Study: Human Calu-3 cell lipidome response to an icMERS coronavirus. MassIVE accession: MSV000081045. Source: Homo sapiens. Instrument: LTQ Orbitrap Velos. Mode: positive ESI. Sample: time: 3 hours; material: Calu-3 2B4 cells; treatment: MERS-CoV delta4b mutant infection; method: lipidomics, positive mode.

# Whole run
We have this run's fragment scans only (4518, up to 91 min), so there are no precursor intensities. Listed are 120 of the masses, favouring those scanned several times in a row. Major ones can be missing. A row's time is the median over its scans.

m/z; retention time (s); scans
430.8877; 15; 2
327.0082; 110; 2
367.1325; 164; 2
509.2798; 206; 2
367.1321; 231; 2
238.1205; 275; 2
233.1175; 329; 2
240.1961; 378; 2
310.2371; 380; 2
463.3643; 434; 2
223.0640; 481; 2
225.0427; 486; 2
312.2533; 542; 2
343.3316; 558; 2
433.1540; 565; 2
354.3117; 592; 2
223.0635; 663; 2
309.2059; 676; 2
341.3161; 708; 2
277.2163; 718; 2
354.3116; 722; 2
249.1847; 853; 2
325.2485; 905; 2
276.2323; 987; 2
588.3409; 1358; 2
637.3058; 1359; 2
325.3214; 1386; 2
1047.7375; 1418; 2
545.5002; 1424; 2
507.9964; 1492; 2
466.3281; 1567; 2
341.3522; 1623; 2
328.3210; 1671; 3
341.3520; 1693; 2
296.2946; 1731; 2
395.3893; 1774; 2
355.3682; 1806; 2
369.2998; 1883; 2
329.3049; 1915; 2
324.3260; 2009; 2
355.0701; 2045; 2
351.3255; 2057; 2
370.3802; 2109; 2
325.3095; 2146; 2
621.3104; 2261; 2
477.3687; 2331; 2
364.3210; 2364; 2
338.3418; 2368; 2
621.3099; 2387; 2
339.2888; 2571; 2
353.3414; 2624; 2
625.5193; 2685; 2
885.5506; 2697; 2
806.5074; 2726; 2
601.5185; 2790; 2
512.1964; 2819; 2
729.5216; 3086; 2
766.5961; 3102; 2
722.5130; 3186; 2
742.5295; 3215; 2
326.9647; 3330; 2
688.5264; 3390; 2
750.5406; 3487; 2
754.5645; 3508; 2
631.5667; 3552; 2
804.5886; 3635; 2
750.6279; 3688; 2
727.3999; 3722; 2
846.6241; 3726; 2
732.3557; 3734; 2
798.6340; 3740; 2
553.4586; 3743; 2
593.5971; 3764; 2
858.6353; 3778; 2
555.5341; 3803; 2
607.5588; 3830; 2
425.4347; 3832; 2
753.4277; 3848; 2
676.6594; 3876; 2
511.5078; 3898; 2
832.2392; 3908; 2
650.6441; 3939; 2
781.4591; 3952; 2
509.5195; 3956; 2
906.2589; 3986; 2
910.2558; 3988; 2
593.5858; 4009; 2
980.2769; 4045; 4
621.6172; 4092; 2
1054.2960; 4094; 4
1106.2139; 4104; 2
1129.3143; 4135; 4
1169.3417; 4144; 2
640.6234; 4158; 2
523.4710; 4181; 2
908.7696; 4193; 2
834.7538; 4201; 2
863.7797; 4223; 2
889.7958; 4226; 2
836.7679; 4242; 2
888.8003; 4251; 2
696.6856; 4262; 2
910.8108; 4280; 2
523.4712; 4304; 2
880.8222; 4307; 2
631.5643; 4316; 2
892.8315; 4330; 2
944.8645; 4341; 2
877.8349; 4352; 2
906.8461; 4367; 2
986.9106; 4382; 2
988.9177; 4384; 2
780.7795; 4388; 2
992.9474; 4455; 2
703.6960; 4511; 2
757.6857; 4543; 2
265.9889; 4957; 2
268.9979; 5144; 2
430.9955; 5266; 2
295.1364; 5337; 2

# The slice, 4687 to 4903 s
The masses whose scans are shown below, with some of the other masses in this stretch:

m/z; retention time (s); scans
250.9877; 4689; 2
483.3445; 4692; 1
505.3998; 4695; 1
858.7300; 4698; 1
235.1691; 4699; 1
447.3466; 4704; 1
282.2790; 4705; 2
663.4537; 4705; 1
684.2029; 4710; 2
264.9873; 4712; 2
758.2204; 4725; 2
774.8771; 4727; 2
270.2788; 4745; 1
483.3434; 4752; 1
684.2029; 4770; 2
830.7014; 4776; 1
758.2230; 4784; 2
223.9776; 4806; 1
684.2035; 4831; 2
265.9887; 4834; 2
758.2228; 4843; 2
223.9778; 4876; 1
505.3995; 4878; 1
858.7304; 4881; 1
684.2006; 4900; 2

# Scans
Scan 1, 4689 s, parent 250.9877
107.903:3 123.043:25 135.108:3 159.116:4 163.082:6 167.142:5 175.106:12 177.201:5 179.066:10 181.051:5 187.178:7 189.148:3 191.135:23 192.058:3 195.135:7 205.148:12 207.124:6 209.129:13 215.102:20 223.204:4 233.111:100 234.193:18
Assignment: Reads as inorganic or metal-containing ion. A better scan would help confirm this. Estimated probability 0.78.

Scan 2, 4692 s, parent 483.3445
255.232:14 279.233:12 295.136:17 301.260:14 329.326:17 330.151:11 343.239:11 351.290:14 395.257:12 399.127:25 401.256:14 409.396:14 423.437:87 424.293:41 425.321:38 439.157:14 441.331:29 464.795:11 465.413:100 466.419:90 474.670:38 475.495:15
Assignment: Ion formula probably C29H48NaO4+. A better scan would help confirm this.

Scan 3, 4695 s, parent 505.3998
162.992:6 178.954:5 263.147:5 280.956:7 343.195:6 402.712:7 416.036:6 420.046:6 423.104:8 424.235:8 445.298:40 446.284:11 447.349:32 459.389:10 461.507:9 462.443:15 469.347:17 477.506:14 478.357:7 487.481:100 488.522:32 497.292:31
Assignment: Ion formula probably C30H53N2O4+. A better scan would help confirm this.

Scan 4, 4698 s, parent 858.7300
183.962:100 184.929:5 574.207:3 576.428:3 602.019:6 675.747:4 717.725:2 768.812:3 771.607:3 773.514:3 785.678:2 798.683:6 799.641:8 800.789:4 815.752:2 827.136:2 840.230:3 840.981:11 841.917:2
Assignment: Ion formula probably C50H101NO7P+. This ion alone may not settle the call. Much of the strong signal is not assigned to this ion.

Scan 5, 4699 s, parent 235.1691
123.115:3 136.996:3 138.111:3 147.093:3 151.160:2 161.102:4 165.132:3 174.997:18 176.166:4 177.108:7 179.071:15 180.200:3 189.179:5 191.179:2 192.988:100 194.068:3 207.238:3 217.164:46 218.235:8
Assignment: Ion formula probably C15H23O2+. Much of the strong signal is not assigned to this ion.

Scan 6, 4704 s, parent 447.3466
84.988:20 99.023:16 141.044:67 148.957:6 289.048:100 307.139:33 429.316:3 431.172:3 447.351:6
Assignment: Ion formula probably C28H47O4+. A better scan would help confirm this. Much of the strong signal is not assigned to this ion.

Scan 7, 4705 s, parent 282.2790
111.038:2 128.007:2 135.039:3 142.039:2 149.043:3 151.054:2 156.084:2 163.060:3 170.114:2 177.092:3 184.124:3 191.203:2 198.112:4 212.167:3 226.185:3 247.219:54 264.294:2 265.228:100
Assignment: Composition C18H36NO+; not identified further. A better scan would help confirm this. Much of the strong signal is not assigned to this ion.

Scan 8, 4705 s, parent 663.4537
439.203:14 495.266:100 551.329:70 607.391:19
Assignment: Tentatively Tris(2,4-di-tert-butylphenyl)phosphate, CC(C)(C)c1ccc(OP(=O)(Oc2ccc(C(C)(C)C)cc2C(C)(C)C)Oc2ccc(C(C)(C)C)cc2C(C)(C)C)c(C(C)(C)C)c1 (C42H63O4P, [M+H]+). Estimated probability 0.54.
Ranked candidates for C42H63O4P [M+H]+:
Tris(2,4-di-tert-butylphenyl)phosphate, CC(C)(C)c1ccc(OP(=O)(Oc2ccc(C(C)(C)C)cc2C(C)(C)C)Oc2ccc(C(C)(C)C)cc2C(C)(C)C)c(C(C)(C)C)c1: 0.54
tris(3,5-ditert-butylphenyl) phosphate, CC(C)(C)c1cc(OP(=O)(Oc2cc(C(C)(C)C)cc(C(C)(C)C)c2)Oc2cc(C(C)(C)C)cc(C(C)(C)C)c2)cc(C(C)(C)C)c1: 0.04
something else: 0.42

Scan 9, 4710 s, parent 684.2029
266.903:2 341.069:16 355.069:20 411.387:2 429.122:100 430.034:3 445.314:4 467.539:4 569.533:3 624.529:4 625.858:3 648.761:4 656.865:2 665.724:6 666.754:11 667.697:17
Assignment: Reads as siloxane background ion. A better scan would help confirm this. Estimated probability 0.93.

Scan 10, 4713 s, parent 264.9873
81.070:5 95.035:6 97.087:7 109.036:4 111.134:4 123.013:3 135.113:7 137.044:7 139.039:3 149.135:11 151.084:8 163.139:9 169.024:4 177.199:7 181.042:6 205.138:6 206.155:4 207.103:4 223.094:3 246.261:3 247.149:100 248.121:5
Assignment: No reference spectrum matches. No formula scored well. Fragments with one fitting formula: 95.035 C3H3N4+.

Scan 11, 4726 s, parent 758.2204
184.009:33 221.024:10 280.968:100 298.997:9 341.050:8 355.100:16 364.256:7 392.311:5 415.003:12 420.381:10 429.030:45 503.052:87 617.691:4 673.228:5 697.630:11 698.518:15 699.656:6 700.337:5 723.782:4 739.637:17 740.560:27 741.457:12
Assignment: Reads as siloxane background ion. A better scan would help confirm this. Estimated probability 0.93.

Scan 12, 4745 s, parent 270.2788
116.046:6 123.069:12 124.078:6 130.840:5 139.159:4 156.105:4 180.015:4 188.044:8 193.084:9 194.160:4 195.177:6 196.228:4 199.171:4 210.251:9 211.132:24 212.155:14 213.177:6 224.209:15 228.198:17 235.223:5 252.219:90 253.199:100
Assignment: Ion formula probably C17H36NO+. A better scan would help confirm this.

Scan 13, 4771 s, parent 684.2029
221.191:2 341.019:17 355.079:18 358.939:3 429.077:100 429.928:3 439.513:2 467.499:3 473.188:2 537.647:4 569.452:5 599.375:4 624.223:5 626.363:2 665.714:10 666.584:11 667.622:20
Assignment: Reads as siloxane background ion. A better scan would help confirm this. Estimated probability 0.93.

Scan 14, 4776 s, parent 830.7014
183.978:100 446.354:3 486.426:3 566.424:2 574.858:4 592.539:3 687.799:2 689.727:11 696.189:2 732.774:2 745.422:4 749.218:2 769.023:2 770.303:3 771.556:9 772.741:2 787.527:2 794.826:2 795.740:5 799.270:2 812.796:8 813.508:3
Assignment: Ion formula probably C48H97NO7P+. A better scan would help confirm this. Estimated probability 0.69.

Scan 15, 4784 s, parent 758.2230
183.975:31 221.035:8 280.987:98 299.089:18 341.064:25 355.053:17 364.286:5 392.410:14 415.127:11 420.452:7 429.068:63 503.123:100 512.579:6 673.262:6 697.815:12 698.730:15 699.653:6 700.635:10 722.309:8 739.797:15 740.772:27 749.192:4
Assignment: Reads as siloxane background ion. A better scan would help confirm this. Estimated probability 0.93.

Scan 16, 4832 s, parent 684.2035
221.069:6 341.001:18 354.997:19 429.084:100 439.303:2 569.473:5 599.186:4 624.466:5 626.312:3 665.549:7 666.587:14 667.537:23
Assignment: Reads as siloxane background ion. A better scan would help confirm this. Estimated probability 0.93.

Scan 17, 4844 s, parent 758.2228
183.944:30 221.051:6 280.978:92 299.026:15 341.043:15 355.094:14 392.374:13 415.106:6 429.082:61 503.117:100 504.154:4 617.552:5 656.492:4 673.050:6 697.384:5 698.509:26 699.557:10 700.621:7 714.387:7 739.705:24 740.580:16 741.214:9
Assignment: Reads as siloxane background ion. A better scan would help confirm this. Estimated probability 0.93.

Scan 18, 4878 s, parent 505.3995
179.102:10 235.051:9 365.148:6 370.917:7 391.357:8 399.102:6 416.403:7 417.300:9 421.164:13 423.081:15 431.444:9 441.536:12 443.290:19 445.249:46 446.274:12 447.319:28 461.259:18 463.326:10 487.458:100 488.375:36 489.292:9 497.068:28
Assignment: Ion formula probably C30H53N2O4+.

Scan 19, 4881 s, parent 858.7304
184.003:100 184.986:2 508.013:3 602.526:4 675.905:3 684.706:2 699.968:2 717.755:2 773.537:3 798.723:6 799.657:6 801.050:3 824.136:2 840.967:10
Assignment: Ion formula probably C50H101NO7P+. This ion alone may not settle the call.

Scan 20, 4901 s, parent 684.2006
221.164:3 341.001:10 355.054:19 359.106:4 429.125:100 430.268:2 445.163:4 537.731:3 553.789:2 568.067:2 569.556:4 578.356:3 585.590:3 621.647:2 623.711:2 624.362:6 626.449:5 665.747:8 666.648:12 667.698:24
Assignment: Reads as siloxane background ion. A better scan would help confirm this. Estimated probability 0.93.

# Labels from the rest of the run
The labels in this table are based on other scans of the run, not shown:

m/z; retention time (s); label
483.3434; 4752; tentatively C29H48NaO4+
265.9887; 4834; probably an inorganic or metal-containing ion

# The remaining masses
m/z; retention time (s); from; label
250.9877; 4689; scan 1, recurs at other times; probably an inorganic or metal-containing ion (perhaps background, or a peak's tail)
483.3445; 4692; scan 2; tentatively C29H48NaO4+
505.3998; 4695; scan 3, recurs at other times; tentatively C30H53N2O4+ (perhaps background, or a peak's tail)
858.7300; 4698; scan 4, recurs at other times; tentatively C50H101NO7P+ (the spectrum may be mixed) (perhaps background, or a peak's tail)
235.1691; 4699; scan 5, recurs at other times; tentatively C15H23O2+ (the spectrum may be mixed) (perhaps background, or a peak's tail)
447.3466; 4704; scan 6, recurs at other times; tentatively C28H47O4+ (the spectrum may be mixed) (perhaps background, or a peak's tail)
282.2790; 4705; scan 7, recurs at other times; probably C18H36NO+ (the spectrum may be mixed) (perhaps background, or a peak's tail)
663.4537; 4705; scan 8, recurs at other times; tentatively Tris(2,4-di-tert-butylphenyl)phosphate, C42H63O4P [M+H]+, usually a lab contaminant (perhaps background, or a peak's tail)
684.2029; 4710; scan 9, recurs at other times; probably a siloxane background ion (perhaps background, or a peak's tail)
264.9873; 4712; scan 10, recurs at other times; not assigned (perhaps background, or a peak's tail)
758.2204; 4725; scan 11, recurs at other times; probably a siloxane background ion (perhaps background, or a peak's tail)
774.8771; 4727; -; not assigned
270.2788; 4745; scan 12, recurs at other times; tentatively C17H36NO+ (perhaps background, or a peak's tail)
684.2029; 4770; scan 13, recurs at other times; probably a siloxane background ion (perhaps background, or a peak's tail)
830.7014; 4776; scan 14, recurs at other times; tentatively C48H97NO7P+ (perhaps background, or a peak's tail)
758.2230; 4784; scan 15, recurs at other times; probably a siloxane background ion (perhaps background, or a peak's tail)
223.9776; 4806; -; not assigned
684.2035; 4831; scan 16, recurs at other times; probably a siloxane background ion (perhaps background, or a peak's tail)
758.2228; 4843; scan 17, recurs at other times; probably a siloxane background ion (perhaps background, or a peak's tail)
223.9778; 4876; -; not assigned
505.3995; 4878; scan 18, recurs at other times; tentatively C30H53N2O4+ (perhaps background, or a peak's tail)
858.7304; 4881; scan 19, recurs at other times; tentatively C50H101NO7P+ (perhaps background, or a peak's tail)
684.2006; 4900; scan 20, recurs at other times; probably a siloxane background ion (perhaps background, or a peak's tail)